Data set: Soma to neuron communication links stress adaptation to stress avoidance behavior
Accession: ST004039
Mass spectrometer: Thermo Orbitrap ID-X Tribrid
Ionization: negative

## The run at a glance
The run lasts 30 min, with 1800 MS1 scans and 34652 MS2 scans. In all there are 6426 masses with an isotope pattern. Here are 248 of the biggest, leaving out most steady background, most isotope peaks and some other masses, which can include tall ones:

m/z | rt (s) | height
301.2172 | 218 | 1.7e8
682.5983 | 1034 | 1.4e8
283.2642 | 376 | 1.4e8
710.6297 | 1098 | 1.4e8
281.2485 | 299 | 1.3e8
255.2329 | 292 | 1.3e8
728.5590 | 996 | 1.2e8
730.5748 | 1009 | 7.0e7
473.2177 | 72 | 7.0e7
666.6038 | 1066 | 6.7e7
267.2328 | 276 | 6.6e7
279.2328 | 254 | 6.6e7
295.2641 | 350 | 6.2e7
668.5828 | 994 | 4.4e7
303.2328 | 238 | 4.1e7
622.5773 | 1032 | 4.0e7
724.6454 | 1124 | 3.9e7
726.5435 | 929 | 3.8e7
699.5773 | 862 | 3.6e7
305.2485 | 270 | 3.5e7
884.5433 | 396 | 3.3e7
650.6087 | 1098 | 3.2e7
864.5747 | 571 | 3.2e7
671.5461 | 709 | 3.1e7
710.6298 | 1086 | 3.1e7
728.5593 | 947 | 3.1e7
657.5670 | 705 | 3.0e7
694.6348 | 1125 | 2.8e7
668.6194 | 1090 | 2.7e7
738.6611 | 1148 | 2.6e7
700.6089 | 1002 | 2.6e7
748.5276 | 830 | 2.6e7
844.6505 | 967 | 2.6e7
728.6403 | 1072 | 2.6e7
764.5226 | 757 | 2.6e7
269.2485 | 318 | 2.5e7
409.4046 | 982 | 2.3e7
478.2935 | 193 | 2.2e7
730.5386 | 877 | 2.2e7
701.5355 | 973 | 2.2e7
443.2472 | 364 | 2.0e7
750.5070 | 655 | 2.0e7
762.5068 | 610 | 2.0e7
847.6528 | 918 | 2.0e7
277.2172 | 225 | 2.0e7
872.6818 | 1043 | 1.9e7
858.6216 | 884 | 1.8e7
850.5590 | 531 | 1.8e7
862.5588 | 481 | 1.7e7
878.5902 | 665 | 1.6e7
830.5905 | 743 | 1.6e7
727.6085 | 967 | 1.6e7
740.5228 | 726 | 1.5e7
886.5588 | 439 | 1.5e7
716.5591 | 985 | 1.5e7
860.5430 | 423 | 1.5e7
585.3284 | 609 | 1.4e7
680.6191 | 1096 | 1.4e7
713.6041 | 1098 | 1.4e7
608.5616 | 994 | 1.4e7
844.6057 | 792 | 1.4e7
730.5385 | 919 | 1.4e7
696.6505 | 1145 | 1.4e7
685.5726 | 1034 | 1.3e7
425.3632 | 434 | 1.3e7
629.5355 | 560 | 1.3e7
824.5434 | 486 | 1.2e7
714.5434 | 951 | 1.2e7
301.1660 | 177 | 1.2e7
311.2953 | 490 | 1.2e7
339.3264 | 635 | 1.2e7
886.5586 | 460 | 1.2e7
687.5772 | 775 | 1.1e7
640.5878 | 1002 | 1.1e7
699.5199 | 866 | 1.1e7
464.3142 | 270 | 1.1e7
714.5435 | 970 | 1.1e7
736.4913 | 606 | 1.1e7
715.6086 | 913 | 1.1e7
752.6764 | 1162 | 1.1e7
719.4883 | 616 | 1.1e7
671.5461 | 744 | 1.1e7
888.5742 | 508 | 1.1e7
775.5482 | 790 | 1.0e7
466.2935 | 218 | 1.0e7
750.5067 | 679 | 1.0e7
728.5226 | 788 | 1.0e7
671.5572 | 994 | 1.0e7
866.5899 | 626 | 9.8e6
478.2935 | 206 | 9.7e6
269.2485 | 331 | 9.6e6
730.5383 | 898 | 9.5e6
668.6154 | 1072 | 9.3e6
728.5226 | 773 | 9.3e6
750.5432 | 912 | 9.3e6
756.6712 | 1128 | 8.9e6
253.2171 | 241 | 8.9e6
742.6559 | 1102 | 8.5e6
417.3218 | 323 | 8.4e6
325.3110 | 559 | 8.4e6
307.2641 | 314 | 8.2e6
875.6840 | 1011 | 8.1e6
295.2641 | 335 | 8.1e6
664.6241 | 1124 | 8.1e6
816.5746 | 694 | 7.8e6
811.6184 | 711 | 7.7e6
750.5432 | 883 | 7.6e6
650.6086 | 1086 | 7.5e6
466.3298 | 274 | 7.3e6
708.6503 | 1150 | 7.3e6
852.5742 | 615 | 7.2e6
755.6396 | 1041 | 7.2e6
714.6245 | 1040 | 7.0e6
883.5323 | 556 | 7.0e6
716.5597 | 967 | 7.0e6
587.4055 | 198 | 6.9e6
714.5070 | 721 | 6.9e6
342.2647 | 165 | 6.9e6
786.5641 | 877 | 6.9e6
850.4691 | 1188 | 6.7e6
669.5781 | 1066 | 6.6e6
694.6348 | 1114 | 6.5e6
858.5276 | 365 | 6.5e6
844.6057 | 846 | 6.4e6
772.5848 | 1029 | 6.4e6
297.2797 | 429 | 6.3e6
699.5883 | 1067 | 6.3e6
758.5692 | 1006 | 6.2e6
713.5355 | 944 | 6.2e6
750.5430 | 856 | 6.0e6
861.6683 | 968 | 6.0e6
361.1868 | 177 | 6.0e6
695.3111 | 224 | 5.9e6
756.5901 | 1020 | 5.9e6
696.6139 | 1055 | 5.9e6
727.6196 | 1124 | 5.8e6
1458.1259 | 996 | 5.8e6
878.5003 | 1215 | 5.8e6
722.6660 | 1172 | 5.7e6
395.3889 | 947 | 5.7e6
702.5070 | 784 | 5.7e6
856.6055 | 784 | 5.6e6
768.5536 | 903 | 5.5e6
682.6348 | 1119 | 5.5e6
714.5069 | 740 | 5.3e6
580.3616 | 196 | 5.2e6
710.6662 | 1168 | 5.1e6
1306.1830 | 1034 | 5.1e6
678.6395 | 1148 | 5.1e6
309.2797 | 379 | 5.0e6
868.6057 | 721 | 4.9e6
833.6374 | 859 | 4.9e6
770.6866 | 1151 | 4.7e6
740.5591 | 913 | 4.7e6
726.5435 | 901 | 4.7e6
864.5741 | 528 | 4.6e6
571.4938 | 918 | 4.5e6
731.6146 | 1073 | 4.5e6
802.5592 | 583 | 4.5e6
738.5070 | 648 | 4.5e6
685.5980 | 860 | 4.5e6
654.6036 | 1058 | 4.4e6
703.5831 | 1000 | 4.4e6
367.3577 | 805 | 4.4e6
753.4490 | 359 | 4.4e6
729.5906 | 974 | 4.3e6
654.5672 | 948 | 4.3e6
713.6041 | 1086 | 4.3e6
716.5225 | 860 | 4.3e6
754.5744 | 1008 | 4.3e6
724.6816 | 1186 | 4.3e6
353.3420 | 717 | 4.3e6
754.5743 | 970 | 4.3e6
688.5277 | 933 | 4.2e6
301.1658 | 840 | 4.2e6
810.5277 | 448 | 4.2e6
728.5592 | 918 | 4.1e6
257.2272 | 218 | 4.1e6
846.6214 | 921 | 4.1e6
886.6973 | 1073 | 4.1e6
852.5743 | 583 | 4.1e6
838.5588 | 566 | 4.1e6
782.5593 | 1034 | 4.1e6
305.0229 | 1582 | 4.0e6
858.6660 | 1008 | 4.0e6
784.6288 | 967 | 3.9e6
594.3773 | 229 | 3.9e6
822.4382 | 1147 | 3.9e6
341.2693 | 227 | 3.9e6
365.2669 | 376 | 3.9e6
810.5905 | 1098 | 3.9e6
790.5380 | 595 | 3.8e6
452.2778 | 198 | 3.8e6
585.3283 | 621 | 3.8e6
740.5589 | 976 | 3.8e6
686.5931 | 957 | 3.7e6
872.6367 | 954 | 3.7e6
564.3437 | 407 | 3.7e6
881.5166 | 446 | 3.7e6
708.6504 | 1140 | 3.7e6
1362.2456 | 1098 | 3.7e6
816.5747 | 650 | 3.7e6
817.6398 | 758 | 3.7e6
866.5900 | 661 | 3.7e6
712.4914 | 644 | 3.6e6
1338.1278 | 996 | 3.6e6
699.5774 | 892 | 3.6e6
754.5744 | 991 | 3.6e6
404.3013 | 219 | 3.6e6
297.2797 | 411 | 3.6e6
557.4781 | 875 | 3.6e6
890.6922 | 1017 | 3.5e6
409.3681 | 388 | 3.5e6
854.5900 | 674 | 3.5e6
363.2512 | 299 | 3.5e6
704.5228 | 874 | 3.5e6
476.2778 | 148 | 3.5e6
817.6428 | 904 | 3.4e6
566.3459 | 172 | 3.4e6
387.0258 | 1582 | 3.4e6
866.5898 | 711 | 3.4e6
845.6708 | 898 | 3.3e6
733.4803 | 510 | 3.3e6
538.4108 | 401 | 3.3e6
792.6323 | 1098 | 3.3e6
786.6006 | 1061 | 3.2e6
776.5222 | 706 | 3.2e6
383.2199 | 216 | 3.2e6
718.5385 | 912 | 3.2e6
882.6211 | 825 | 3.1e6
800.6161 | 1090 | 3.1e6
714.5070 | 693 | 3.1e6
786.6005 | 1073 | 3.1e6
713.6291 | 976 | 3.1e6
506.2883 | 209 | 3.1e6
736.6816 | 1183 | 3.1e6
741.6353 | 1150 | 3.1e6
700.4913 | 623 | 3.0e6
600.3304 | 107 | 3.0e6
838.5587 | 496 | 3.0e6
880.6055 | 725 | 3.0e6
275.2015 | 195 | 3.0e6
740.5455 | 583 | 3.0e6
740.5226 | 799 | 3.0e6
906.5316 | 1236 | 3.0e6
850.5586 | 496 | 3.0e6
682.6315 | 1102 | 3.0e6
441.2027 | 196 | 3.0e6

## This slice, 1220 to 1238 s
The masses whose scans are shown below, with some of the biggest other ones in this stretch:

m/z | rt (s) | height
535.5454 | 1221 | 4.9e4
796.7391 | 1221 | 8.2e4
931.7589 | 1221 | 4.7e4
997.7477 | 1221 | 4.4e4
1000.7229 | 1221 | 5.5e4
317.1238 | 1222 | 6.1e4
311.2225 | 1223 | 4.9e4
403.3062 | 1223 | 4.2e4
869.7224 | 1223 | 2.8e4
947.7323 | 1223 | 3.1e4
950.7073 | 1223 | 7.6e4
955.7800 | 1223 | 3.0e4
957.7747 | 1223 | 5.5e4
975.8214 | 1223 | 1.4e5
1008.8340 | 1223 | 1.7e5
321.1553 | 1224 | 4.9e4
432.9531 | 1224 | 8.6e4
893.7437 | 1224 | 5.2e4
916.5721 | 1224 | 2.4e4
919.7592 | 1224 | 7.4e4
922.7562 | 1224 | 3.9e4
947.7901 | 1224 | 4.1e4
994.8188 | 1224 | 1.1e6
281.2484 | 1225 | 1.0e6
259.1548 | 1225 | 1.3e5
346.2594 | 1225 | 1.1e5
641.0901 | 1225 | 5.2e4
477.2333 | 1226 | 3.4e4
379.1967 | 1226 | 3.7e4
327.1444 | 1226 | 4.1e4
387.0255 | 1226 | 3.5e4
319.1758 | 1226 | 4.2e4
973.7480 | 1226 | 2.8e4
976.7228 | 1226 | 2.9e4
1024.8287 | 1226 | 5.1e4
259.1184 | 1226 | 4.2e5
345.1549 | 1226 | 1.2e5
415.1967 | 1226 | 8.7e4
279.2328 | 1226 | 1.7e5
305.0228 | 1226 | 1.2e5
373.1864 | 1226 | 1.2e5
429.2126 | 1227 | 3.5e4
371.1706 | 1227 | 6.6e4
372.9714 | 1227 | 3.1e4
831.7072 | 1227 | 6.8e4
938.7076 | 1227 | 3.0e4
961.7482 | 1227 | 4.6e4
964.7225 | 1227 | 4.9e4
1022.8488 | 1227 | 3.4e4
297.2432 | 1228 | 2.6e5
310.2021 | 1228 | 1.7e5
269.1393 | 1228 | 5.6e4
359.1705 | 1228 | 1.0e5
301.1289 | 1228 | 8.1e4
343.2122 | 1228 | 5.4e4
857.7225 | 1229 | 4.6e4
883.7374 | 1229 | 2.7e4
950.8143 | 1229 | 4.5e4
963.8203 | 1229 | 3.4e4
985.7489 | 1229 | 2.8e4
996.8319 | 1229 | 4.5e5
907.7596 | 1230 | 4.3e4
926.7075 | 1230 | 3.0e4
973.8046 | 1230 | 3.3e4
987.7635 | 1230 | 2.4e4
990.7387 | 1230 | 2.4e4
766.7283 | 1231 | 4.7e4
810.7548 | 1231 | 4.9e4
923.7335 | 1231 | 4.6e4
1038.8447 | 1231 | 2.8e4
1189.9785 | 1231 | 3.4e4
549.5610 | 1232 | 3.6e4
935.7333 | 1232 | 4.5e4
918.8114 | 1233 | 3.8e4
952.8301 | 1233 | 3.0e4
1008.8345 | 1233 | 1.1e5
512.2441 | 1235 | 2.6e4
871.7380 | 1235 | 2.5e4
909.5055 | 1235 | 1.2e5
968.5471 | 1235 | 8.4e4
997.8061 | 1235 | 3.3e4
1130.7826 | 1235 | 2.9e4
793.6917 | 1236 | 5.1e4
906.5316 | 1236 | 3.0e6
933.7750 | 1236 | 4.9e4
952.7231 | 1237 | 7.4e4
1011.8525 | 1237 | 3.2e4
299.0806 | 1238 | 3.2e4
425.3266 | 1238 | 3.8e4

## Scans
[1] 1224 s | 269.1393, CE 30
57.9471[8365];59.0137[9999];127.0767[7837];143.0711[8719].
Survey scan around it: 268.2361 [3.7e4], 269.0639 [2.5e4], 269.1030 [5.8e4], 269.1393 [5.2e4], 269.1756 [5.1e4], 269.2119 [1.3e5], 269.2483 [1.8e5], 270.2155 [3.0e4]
Tentative composition C14H21O5-. A better scan would help confirm this. Estimated probability 0.75. The spectrum may be mixed.
Annotated peaks: 143.0711 = C7H11O3-; 127.0767 = C7H11O2-; 59.0137 = C2H3O2-

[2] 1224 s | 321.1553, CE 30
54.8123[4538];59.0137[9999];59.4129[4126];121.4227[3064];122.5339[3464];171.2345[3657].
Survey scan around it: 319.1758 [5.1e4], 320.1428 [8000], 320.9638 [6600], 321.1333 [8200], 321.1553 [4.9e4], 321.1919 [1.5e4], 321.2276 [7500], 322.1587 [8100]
Tentative composition C14H25O8-. A better scan would help confirm this. Much of the strong signal is not assigned to this ion.

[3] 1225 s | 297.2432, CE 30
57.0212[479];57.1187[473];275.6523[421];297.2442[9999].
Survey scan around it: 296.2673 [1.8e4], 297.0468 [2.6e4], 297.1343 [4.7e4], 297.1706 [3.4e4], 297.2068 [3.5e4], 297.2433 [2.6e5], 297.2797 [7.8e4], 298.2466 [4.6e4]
Tentative composition C18H33O3-. A better scan would help confirm this.

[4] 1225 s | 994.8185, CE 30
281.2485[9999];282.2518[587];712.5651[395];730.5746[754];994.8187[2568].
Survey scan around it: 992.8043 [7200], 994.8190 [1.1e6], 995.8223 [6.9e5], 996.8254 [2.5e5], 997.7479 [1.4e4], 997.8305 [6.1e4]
C59H113NO8P-; most likely C59H114NO8P as [M-H]-. No structure assigned. Estimated probability 0.98. Class: Glycerophospholipids.
Chance of each structure for C59H114NO8P [M-H]-: 0.27 CCCCCCCCC=CCCCCCCCC(=O)OC(COC=CCCCCCCCCCCCCCCCC)COP(=O)(O)OCCNC(=O)CCCCCCCCCCCCCCCCC; 0.73 not listed
Annotated peaks: 994.8187 = precursor; 730.5746 = C41H81NO7P-; 281.2485 = C18H33O2-

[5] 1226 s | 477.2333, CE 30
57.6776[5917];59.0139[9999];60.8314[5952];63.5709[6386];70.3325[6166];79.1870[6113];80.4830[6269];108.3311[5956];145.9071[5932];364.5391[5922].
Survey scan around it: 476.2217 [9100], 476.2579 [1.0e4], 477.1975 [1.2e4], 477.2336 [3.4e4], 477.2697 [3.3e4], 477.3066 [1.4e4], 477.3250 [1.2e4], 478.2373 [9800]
Tentative composition C22H37O11-. A better scan would help confirm this. Much of the strong signal is not assigned to this ion. The spectrum may be mixed.

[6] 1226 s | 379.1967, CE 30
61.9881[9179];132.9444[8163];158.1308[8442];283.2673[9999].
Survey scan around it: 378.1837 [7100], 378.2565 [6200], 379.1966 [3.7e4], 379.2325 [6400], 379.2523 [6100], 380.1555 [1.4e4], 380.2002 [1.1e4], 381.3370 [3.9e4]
Tentative composition C17H31O9-. Another ion of the same compound would help confirm this. Much of the strong signal is not assigned to this ion.

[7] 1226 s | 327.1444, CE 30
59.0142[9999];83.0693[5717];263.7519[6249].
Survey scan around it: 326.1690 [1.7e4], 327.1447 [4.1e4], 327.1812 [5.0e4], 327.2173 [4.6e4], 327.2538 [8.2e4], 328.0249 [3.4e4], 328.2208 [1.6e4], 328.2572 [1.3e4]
Tentative composition C16H23O7-. The spectrum may be mixed.

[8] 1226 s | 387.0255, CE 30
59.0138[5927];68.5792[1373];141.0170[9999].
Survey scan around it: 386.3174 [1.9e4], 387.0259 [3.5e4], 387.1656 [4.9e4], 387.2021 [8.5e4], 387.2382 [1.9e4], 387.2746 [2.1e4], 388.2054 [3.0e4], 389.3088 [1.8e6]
Likely salt cluster ion: C10H15O10Na4-. Estimated probability 0.95. The spectrum may be mixed.

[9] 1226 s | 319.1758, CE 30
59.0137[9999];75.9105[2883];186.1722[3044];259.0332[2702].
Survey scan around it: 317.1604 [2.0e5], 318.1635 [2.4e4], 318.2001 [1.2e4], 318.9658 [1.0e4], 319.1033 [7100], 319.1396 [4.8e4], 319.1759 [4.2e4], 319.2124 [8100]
Tentative composition C15H27O7-. Estimated probability 0.90. The spectrum may be mixed.
Annotated peaks: 59.0137 = C2H3O2-

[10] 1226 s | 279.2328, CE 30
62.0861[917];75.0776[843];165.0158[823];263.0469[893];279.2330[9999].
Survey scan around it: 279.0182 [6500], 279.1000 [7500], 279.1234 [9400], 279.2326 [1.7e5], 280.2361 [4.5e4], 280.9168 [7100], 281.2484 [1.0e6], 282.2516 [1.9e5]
Tentative composition C18H31O2-. A better scan would help confirm this.

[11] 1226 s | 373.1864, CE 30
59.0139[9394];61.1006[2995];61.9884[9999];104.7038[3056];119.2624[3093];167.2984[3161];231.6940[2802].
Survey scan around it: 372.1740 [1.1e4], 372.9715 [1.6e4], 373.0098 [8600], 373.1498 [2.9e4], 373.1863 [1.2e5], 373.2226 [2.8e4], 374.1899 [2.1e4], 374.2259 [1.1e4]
Tentative composition C18H29O8-. A better scan would help confirm this. Much of the strong signal is not assigned to this ion.

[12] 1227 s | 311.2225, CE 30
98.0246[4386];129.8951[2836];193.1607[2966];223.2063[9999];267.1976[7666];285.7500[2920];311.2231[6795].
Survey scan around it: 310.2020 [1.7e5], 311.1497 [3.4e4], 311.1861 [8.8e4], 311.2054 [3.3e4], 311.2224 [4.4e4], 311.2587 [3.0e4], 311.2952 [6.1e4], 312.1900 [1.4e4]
Tentative composition C18H31O4-. A better scan would help confirm this. The spectrum may be mixed.

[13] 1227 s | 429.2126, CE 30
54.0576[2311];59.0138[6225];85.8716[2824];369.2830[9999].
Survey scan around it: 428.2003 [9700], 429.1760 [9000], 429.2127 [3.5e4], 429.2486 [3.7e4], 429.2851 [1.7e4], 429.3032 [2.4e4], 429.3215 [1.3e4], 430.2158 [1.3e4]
Tentative composition C21H33O9-. Another ion of the same compound would help confirm this. Much of the strong signal is not assigned to this ion. The spectrum may be mixed.

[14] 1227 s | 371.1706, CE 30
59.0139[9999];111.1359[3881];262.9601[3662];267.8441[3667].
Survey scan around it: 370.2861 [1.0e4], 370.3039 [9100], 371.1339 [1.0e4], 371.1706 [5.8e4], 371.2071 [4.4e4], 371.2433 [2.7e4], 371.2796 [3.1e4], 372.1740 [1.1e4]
Tentative composition C18H27O8-. Much of the strong signal is not assigned to this ion. The spectrum may be mixed.

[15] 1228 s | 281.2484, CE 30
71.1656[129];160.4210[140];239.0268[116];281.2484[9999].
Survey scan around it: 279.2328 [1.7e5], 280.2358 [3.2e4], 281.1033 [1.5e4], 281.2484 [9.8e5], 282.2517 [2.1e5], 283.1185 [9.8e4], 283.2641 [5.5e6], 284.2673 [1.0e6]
Tentative composition C18H33O2-. A better scan would help confirm this.

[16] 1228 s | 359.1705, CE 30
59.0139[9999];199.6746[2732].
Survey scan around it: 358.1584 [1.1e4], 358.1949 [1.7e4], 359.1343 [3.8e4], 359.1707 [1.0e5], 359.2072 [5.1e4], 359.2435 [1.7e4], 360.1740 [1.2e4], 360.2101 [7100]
The ion is C17H27O8-. A better scan would help confirm this. Estimated probability 0.96. The spectrum may be mixed.
Annotated peaks: 59.0139 = C2H3O2-

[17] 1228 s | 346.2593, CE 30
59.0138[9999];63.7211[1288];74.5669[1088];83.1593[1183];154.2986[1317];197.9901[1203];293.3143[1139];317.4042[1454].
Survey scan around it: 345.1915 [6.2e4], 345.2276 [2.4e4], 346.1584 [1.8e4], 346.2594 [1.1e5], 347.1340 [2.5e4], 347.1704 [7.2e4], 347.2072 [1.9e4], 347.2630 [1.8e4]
The ion is C18H36NO5-. Estimated probability 0.97.
Annotated peaks: 59.0138 = C2H3O2-

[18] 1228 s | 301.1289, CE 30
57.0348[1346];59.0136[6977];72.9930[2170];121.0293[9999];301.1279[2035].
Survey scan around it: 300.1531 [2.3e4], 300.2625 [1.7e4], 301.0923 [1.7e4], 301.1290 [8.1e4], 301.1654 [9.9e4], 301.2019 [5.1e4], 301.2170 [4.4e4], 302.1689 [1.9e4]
The ion is C14H21O7-. A better scan would help confirm this. Estimated probability 0.94. The spectrum may be mixed.
Annotated peaks: 301.1279 = precursor; 121.0293 = C7H5O2-; 72.9930 = C2HO3-; 59.0136 = C2H3O2-; 57.0348 = C3H5O-

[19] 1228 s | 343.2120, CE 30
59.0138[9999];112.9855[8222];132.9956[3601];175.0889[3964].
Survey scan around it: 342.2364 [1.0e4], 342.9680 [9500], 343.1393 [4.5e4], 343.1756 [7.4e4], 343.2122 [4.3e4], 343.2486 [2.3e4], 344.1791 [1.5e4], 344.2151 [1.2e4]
Tentative composition C18H31O6-. Much of the strong signal is not assigned to this ion. The spectrum may be mixed.

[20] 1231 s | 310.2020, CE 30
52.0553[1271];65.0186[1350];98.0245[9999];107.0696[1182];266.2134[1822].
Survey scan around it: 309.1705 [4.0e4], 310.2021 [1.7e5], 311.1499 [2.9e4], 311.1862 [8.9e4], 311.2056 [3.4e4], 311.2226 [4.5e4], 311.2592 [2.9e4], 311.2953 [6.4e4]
The ion is C17H28NO4-. Estimated probability 0.93.
Annotated peaks: 266.2134 = C16H28NO2- loss of CO2; 98.0245 = C4H4NO2-

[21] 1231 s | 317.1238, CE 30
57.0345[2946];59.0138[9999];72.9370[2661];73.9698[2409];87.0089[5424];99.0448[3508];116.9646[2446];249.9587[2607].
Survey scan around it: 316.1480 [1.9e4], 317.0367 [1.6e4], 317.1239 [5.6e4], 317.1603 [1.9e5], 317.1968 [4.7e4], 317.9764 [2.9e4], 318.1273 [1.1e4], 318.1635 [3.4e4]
The ion is C14H21O8-. Estimated probability 0.95.
Annotated peaks: 99.0448 = C5H7O2-; 87.0089 = C3H3O3-; 59.0138 = C2H3O2-; 57.0345 = C3H5O-

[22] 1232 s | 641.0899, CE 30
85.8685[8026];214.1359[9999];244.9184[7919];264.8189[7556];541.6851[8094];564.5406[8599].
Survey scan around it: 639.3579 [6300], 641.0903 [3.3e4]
Likely inorganic or metal-containing ion. Estimated probability 0.65.

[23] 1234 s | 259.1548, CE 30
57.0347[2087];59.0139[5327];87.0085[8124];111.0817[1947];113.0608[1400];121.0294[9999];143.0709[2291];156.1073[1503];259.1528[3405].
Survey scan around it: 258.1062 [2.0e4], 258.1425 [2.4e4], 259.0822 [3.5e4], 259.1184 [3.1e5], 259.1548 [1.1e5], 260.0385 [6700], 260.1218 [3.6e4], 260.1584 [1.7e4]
The ion is C13H23O5-. Estimated probability 1.00.
Annotated peaks: 259.1528 = precursor; 143.0709 = C7H11O3-; 121.0294 = C7H5O2-; 113.0608 = C6H9O2-; 111.0817 = C7H11O-; 87.0085 = C3H3O3-; 59.0139 = C2H3O2-; 57.0347 = C3H5O-

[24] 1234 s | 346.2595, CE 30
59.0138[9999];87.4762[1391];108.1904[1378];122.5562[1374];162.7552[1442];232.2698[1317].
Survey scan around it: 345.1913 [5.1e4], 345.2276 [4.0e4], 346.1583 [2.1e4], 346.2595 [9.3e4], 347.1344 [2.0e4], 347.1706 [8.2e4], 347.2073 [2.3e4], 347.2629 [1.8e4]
The ion is C18H36NO5-. A better scan would help confirm this. Estimated probability 0.95.
Annotated peaks: 59.0138 = C2H3O2-

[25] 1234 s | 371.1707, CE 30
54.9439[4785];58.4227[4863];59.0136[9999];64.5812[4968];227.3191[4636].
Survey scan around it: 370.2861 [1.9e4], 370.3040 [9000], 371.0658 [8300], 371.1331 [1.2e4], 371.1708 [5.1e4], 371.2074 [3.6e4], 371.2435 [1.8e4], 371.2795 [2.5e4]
Tentative composition C18H27O8-. A better scan would help confirm this. Much of the strong signal is not assigned to this ion. The spectrum may be mixed.

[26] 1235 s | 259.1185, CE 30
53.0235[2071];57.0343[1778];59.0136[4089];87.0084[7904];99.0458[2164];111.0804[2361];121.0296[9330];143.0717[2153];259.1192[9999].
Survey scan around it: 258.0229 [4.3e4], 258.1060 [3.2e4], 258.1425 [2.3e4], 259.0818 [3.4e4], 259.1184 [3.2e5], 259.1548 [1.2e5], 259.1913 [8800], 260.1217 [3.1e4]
The ion is C12H19O6-. Estimated probability 0.97.
Annotated peaks: 259.1192 = precursor; 143.0717 = C7H11O3-; 121.0296 = C7H5O2-; 99.0458 = C5H7O2-; 87.0084 = C3H3O3-; 59.0136 = C2H3O2-; 57.0343 = C3H5O-

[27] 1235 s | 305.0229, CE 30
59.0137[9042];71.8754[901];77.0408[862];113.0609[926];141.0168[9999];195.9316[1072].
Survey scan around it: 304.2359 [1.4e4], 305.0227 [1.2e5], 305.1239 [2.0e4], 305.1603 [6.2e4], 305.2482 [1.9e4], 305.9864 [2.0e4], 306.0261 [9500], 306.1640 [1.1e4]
Likely salt cluster ion: C8H12O8Na3-. Estimated probability 0.97. The spectrum may be mixed.

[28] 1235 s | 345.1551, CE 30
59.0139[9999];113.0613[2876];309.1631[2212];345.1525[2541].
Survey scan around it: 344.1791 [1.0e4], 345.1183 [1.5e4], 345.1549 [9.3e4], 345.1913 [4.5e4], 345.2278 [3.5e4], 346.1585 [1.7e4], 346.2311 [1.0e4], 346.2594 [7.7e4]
Tentative composition C16H25O8-. Estimated probability 0.87. The spectrum may be mixed.
Annotated peaks: 345.1525 = precursor; 113.0613 = C6H9O2-; 59.0139 = C2H3O2-

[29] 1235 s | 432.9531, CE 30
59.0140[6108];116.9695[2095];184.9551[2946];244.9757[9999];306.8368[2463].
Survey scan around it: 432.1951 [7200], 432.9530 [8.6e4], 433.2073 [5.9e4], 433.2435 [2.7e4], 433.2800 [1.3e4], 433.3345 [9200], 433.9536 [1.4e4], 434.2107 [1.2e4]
Likely inorganic or metal-containing ion. Estimated probability 0.65. The spectrum may be mixed.

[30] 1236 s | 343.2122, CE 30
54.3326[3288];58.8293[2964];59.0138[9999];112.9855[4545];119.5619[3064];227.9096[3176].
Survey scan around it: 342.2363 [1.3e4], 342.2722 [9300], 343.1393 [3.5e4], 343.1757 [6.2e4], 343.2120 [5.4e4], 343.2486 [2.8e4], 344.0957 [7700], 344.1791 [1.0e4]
Tentative composition C18H31O6-. Much of the strong signal is not assigned to this ion. The spectrum may be mixed.

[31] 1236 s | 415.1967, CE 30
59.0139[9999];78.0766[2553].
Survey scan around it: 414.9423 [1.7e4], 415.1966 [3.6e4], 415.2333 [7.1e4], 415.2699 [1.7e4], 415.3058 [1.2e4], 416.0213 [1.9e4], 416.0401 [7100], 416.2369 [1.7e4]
Tentative composition C20H31O9-. A better scan would help confirm this. Estimated probability 0.70. The spectrum may be mixed.
Annotated peaks: 59.0139 = C2H3O2-

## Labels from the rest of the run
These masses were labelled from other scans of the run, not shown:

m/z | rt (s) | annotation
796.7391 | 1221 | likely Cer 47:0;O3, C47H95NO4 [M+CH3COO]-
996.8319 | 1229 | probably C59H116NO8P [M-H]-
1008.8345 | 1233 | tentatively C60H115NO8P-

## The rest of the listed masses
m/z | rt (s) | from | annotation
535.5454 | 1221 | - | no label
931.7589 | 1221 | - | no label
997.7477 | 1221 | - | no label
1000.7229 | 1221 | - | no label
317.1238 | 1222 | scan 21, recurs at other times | C14H21O8- (perhaps background, or a peak's tail)
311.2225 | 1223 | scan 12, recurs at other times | tentatively C18H31O4- (the spectrum may be mixed) (perhaps background, or a peak's tail)
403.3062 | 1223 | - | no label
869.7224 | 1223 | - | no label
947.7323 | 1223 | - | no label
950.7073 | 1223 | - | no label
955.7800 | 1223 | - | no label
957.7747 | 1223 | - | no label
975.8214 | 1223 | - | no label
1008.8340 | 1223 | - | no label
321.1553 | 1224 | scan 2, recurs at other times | tentatively C14H25O8- (the spectrum may be mixed) (perhaps background, or a peak's tail)
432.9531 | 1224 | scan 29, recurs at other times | probably an inorganic or metal-containing ion (perhaps background, or a peak's tail)
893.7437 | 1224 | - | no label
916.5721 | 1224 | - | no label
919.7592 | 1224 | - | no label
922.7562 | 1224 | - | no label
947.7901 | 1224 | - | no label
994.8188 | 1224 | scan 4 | probably C59H114NO8P [M-H]-
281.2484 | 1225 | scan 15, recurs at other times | tentatively C18H33O2- (perhaps background, or a peak's tail)
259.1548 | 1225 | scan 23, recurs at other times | C13H23O5- (perhaps background, or a peak's tail)
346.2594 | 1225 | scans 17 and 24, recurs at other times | C18H36NO5- (perhaps background, or a peak's tail)
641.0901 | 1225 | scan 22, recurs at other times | probably an inorganic or metal-containing ion (perhaps background, or a peak's tail)
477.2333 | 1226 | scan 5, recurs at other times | tentatively C22H37O11- (the spectrum may be mixed) (perhaps background, or a peak's tail)
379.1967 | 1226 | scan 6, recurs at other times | tentatively C17H31O9- (the spectrum may be mixed) (perhaps background, or a peak's tail)
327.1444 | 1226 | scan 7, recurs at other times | tentatively C16H23O7- (the spectrum may be mixed) (perhaps background, or a peak's tail)
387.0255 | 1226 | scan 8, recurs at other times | probably a salt cluster ion (perhaps background, or a peak's tail)
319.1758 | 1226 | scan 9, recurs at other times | tentatively C15H27O7- (the spectrum may be mixed) (perhaps background, or a peak's tail)
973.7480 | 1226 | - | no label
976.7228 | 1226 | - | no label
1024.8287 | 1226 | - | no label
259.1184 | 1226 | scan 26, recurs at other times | C12H19O6- (perhaps background, or a peak's tail)
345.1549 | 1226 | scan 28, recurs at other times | tentatively C16H25O8- (the spectrum may be mixed) (perhaps background, or a peak's tail)
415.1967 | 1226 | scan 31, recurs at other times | tentatively C20H31O9- (the spectrum may be mixed) (perhaps background, or a peak's tail)
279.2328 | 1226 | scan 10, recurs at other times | tentatively C18H31O2- (perhaps background, or a peak's tail)
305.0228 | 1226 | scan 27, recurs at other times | probably a salt cluster ion (perhaps background, or a peak's tail)
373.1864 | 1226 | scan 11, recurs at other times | tentatively C18H29O8- (the spectrum may be mixed) (perhaps background, or a peak's tail)
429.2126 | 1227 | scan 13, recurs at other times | tentatively C21H33O9- (the spectrum may be mixed) (perhaps background, or a peak's tail)
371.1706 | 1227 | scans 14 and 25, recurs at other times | tentatively C18H27O8- (the spectrum may be mixed) (perhaps background, or a peak's tail)
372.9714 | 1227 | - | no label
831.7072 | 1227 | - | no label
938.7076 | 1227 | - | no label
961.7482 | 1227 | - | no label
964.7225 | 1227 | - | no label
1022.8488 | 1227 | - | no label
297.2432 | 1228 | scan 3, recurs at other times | tentatively C18H33O3- (perhaps background, or a peak's tail)
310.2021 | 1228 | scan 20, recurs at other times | C17H28NO4- (perhaps background, or a peak's tail)
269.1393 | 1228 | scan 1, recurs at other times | tentatively C14H21O5- (the spectrum may be mixed) (perhaps background, or a peak's tail)
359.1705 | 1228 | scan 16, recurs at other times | probably C17H27O8- (the spectrum may be mixed) (perhaps background, or a peak's tail)
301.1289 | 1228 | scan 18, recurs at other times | probably C14H21O7- (the spectrum may be mixed) (perhaps background, or a peak's tail)
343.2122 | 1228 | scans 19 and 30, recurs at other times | tentatively C18H31O6- (the spectrum may be mixed) (perhaps background, or a peak's tail)
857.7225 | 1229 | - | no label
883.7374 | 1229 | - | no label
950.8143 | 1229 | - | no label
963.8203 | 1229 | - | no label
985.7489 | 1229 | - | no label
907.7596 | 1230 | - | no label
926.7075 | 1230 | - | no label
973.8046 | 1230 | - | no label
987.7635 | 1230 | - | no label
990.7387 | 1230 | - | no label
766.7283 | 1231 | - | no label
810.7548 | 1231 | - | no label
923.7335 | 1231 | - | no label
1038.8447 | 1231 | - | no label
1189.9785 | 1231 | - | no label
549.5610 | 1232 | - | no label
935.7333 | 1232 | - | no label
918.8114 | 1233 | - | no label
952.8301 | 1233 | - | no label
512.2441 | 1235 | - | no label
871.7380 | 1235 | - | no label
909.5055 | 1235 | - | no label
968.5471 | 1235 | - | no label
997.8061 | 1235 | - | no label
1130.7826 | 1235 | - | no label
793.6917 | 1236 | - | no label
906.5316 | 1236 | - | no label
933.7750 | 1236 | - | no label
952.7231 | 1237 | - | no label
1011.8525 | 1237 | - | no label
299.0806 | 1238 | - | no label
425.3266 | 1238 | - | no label